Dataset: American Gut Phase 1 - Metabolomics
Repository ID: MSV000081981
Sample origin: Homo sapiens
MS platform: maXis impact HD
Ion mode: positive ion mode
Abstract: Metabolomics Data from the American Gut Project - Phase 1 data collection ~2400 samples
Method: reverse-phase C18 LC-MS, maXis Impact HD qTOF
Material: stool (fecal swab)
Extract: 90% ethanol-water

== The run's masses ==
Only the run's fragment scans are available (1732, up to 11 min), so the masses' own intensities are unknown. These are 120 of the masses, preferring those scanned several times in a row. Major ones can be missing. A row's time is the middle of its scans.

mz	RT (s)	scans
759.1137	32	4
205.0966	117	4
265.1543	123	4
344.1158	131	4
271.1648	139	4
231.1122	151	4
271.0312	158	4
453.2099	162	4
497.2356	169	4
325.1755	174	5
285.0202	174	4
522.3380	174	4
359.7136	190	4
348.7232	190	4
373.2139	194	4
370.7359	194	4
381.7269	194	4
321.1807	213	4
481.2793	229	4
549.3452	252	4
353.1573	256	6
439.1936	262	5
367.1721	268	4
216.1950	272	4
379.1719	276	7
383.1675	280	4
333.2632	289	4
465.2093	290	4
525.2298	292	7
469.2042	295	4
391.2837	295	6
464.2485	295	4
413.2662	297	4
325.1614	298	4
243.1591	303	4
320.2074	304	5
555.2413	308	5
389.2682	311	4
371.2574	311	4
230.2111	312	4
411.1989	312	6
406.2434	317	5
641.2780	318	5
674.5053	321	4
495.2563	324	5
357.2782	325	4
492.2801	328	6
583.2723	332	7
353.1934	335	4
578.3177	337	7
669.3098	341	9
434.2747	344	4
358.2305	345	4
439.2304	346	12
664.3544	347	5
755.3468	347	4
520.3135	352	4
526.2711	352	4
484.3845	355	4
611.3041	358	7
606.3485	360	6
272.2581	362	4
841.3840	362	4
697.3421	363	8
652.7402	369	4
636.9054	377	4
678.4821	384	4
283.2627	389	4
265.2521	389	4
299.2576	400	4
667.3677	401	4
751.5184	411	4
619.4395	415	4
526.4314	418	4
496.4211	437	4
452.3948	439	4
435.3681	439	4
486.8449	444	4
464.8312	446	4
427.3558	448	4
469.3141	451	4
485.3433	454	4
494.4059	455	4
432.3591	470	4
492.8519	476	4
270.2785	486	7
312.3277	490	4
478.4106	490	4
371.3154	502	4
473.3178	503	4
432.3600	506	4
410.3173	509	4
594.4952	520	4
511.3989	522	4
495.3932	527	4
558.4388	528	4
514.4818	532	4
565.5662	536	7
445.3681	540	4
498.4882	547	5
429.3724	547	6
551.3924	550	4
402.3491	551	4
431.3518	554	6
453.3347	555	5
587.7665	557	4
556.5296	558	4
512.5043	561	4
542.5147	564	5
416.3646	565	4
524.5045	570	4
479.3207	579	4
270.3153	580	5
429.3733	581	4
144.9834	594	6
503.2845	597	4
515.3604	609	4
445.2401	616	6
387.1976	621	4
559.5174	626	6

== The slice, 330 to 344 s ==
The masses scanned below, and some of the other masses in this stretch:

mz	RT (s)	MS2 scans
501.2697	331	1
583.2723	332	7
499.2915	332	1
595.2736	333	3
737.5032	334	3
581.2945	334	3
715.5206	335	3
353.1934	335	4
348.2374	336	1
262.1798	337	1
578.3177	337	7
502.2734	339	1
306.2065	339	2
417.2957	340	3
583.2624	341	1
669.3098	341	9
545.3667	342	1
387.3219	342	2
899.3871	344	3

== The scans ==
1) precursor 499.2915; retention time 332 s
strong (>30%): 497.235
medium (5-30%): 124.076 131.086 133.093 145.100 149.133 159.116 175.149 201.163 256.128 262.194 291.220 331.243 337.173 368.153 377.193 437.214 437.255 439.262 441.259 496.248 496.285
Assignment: Best ion formula, uncertain: C26H43O9+. This scan alone may not settle the call. Much of the strong signal is not assigned to this ion.

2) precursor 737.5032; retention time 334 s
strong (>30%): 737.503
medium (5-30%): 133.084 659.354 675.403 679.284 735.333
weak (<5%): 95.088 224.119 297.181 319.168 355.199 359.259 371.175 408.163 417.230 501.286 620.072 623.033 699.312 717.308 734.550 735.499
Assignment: The ion is C36H74NaO13+. Another ion of the same compound would help confirm this.

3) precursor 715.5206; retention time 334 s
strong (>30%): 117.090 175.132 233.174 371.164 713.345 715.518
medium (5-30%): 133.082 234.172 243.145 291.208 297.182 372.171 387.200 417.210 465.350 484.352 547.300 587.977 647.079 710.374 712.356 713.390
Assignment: Ion C36H75O13+, likely [M+H]+ of C36H74O13; structure open.

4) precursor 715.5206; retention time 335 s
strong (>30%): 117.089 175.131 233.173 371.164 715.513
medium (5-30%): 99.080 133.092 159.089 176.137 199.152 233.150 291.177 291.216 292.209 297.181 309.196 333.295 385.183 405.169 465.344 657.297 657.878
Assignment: The ion is C36H75O13+. This scan alone may not settle the call. Much of the strong signal is not assigned to this ion.

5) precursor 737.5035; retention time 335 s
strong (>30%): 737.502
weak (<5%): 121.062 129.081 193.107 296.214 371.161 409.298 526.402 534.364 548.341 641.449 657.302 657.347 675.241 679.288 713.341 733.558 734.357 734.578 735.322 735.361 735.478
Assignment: Appears at about the same time as scan 3, and together they fit one molecule, C36H74O13, as [M+H]+ there and [M+Na]+ here. The ion is then C36H74NaO13+.

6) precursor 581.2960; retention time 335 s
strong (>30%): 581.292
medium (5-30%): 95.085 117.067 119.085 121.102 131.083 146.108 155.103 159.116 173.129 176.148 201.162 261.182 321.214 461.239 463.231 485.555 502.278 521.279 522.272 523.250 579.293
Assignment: Best ion formula, uncertain: C28H46NaO11+. This scan alone may not settle the call. Confidence 0.73.
Assigned peaks:
- m/z 581.292 precursor
- m/z 502.278 C25H42O10+•
- m/z 461.239 C22H37O10+
- m/z 261.182 C15H26NaO2+
- m/z 201.162 C15H21+
- m/z 159.116 C12H15+
- m/z 155.103 C7H16NaO2+
- m/z 146.108 C11H14+•
- m/z 121.102 C9H13+
- m/z 119.085 C9H11+
- m/z 95.085 C7H11+

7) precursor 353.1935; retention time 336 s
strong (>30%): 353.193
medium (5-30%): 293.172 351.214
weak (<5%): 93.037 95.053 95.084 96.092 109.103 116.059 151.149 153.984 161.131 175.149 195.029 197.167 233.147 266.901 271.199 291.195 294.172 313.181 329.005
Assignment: Best ion formula, uncertain: C17H30NaO6+. This scan alone may not settle the call. Confidence 0.88.
Assigned peaks:
- m/z 353.193 precursor
- m/z 293.172 C15H26NaO4+ loss of C2H4O2
- m/z 175.149 C13H19+
- m/z 161.131 C12H17+
- m/z 151.149 C11H19+
- m/z 95.084 C7H11+

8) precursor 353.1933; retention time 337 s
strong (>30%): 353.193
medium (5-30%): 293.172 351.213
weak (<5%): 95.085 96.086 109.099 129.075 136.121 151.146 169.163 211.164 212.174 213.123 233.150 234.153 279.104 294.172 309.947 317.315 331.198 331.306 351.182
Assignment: The ion is C17H30NaO6+. This scan alone may not settle the call. Confidence 0.93.
Assigned peaks:
- m/z 353.193 precursor
- m/z 293.172 C15H26NaO4+ loss of C2H4O2
- m/z 233.150 C13H22NaO2+
- m/z 95.085 C7H11+

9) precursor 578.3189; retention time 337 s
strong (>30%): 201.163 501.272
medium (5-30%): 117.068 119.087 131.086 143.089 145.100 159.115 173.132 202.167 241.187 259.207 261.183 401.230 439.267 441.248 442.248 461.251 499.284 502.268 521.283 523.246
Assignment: Best ion formula, uncertain: C27H48NO12+. Confidence 0.67.
Assigned peaks:
- m/z 521.283 C24H43NO11+•
- m/z 501.272 C25H41O10+ loss of C2H7NO2
- m/z 461.251 C26H37O7+
- m/z 441.248 C23H37O8+
- m/z 439.267 C24H39O7+
- m/z 401.230 C24H33O5+
- m/z 261.183 C17H25O2+
- m/z 259.207 C18H27O+
- m/z 201.163 C15H21+
- m/z 173.132 C13H17+
- m/z 145.100 C11H13+
- m/z 131.086 C10H11+

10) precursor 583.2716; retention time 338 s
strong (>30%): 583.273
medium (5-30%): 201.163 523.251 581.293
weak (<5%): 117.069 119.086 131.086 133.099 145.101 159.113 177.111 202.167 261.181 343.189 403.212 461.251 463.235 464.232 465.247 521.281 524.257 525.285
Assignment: Best ion formula, uncertain: C27H44NaO12+. This scan alone may not settle the call. Confidence 0.86.
Assigned peaks:
- m/z 583.273 precursor
- m/z 523.251 C25H40NaO10+ loss of C2H4O2
- m/z 343.189 C19H28NaO4+
- m/z 261.181 C15H26NaO2+
- m/z 201.163 C15H21+
- m/z 145.101 C11H13+
- m/z 131.086 C10H11+
- m/z 119.086 C9H11+
- m/z 117.069 C9H9+

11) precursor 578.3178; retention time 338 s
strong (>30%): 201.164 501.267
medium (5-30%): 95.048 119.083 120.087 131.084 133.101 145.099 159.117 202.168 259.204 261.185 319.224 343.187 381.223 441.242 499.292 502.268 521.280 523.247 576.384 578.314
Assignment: Best ion formula, uncertain: C27H48NO12+. This scan alone may not settle the call. Confidence 0.85.
Assigned peaks:
- m/z 578.314 precursor
- m/z 501.267 C25H41O10+ loss of C2H7NO2
- m/z 499.292 C26H43O9+ loss of CH5NO3
- m/z 261.185 C17H25O2+
- m/z 259.204 C18H27O+
- m/z 201.164 C15H21+
- m/z 159.117 C12H15+
- m/z 133.101 C10H13+
- m/z 95.048 C6H7O+

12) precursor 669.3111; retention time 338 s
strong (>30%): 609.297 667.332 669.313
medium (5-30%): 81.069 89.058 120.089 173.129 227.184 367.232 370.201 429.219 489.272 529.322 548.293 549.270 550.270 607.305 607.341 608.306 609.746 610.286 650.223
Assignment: By mass alone: 81.069 C6H9+.

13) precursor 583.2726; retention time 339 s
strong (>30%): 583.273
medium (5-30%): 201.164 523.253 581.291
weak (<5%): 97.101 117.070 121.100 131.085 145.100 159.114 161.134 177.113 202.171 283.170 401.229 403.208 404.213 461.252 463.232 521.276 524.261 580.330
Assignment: Best ion formula, uncertain: C27H44NaO12+. This scan alone may not settle the call. Confidence 0.84.
Assigned peaks:
- m/z 583.273 precursor
- m/z 403.208 C21H32NaO6+
- m/z 283.170 C19H23O2+
- m/z 202.171 C15H22+•
- m/z 201.164 C15H21+
- m/z 177.113 C8H17O4+
- m/z 145.100 C11H13+
- m/z 131.085 C10H11+
- m/z 121.100 C9H13+
- m/z 117.070 C9H9+
- m/z 97.101 C7H13+

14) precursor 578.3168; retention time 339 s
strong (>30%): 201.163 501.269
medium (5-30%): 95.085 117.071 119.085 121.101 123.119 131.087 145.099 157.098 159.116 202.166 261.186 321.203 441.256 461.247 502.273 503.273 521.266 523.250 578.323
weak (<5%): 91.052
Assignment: Best ion formula, uncertain: C27H48NO12+. Confidence 0.67.
Assigned peaks:
- m/z 501.269 C25H41O10+ loss of C2H7NO2
- m/z 201.163 C15H21+
- m/z 159.116 C12H15+
- m/z 121.101 C9H13+
- m/z 119.085 C9H11+
- m/z 95.085 C7H11+

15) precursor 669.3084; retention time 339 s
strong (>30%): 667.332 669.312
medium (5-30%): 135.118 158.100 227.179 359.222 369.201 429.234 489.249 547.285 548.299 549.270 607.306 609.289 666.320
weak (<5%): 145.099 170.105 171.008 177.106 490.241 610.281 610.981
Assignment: Best ion formula, uncertain: C31H50NaO14+. This scan alone may not settle the call. Confidence 0.88.
Assigned peaks:
- m/z 669.312 precursor
- m/z 607.306 C30H48NaO11+ loss of CH2O3
- m/z 549.270 C29H41O10+
- m/z 547.285 C28H44NaO9+
- m/z 429.234 C18H37O11+
- m/z 369.201 C21H30NaO4+
- m/z 359.222 C22H31O4+
- m/z 227.179 C17H23+

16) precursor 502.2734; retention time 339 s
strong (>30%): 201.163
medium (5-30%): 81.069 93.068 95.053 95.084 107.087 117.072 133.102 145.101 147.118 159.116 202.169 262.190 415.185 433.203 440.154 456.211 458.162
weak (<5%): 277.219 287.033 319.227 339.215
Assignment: Best ion formula, uncertain: C25H41O10+. The selected precursor is its M+1 isotope peak. Confidence 0.63.

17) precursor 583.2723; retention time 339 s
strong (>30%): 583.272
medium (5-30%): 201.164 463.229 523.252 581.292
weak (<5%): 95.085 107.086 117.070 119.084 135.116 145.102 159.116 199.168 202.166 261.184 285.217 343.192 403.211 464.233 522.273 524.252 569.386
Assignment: Best ion formula, uncertain: C27H44NaO12+. This scan alone may not settle the call. Confidence 0.86.
Assigned peaks:
- m/z 583.272 precursor
- m/z 285.217 C18H30NaO+
- m/z 261.184 C17H25O2+
- m/z 201.164 C15H21+
- m/z 199.168 C12H23O2+
- m/z 159.116 C12H15+
- m/z 135.116 C10H15+
- m/z 117.070 C9H9+
- m/z 107.086 C8H11+
- m/z 95.085 C7H11+

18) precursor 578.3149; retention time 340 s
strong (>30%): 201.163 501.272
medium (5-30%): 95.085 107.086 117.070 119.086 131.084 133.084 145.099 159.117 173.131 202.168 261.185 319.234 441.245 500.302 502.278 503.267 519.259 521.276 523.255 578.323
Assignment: Best ion formula, uncertain: C27H48NO12+. Confidence 0.67.
Assigned peaks:
- m/z 578.323 precursor
- m/z 441.245 C23H37O8+
- m/z 261.185 C17H25O2+
- m/z 201.163 C15H21+
- m/z 159.117 C12H15+
- m/z 119.086 C9H11+
- m/z 117.070 C9H9+
- m/z 107.086 C8H11+
- m/z 95.085 C7H11+

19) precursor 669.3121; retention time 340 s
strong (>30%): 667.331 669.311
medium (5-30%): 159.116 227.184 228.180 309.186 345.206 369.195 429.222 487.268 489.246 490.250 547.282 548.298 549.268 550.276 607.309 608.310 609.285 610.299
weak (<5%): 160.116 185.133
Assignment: Best ion formula, uncertain: C31H50NaO14+. This scan alone may not settle the call. Confidence 0.79.
Assigned peaks:
- m/z 669.311 precursor
- m/z 610.299 C31H46O12+•
- m/z 609.285 C29H46NaO12+ loss of C2H4O2
- m/z 607.309 C30H48NaO11+ loss of CH2O3
- m/z 489.246 C25H38NaO8+
- m/z 429.222 C23H34NaO6+
- m/z 345.206 C21H29O4+
- m/z 309.186 C21H25O2+
- m/z 185.133 C14H17+
- m/z 159.116 C12H15+

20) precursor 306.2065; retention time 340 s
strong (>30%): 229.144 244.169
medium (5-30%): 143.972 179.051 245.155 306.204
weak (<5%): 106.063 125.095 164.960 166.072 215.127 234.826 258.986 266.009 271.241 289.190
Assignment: Ion C18H28NO3+, likely [M+H]+ of C18H27NO3; structure open. This scan alone may not settle the call. Confidence 0.82.
Structure candidates for C18H27NO3 [M+H]+, most likely first:
- Droxypropine, CCC(=O)C1(c2ccccc2)CCN(CCOCCO)CC1 (38%)
- other (62%)
Assigned peaks:
- m/z 306.204 precursor
- m/z 244.169 C16H22NO+ loss of C2H6O2

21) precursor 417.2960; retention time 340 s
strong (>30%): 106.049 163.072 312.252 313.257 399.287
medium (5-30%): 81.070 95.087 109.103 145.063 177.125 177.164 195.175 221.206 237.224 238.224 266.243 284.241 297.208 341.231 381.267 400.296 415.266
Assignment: Ion C21H41N2O6+, likely [M+H]+ of C21H40N2O6; structure open. This scan alone may not settle the call. Confidence 0.85.
Structure candidates for C21H40N2O6 [M+H]+, most likely first:
- CCCCCCCCCCCCCC(O)CC(=O)NCC(=O)NC(CO)C(=O)O (in silico) (13%)
- CC(C)CCCCCCCCCCC(O)CC(=O)NCC(=O)NC(CO)C(=O)O (in silico) (3%)
- other (84%)
Assigned peaks:
- m/z 341.231 C19H33O5+ loss of C2H8N2O
- m/z 312.252 C18H34NO3+
- m/z 297.208 C20H27NO+•
- m/z 195.175 C13H23O+
- m/z 177.164 C13H21+
- m/z 163.072 C5H11N2O4+
- m/z 106.049 C3H8NO3+
- m/z 81.070 C6H9+

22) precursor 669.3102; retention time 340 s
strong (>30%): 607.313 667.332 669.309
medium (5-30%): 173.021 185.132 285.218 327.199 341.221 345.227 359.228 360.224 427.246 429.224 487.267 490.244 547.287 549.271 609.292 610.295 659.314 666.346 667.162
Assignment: Best ion formula, uncertain: C31H50NaO14+. This scan alone may not settle the call.

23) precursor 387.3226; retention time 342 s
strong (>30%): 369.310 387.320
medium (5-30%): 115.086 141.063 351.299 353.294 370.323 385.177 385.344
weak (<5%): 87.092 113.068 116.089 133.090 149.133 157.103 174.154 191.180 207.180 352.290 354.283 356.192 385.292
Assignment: Best ion formula, uncertain: C21H43N2O4+. Confidence 0.65.
Assigned peaks:
- m/z 387.320 precursor
- m/z 369.310 C21H41N2O3+ loss of H2O
- m/z 351.299 C21H39N2O2+ loss of 2 H2O
- m/z 191.180 C14H23+
- m/z 115.086 C5H11N2O+
- m/z 87.092 C4H11N2+

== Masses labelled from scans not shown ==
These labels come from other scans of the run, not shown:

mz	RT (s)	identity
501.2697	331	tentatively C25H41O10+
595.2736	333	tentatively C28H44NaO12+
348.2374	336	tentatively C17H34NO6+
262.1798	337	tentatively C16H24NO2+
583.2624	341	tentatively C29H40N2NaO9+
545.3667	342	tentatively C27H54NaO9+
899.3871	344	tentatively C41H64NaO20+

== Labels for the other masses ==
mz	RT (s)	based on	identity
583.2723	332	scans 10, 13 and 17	tentatively C27H44NaO12+
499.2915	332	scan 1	tentatively C26H43O9+ (the spectrum may be mixed)
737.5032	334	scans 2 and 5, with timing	probably [M+Na]+ of the molecule that gives 715.5206 (C36H74O13)
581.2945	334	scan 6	tentatively C28H46NaO11+
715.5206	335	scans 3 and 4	probably C36H74O13 [M+H]+
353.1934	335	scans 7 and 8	tentatively C17H30NaO6+
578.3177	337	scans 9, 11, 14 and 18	tentatively C27H48NO12+
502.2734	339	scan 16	perhaps an isotope peak of C25H41O10+
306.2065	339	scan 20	probably C18H27NO3 [M+H]+
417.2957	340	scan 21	probably C21H40N2O6 [M+H]+
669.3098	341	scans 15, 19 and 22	tentatively C31H50NaO14+
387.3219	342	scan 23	tentatively C21H43N2O4+

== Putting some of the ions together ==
- At 335 s, 2 masses probably come from one molecule, C36H74O13: 715.5206 [M+H]+ and 737.5032 [M+Na]+.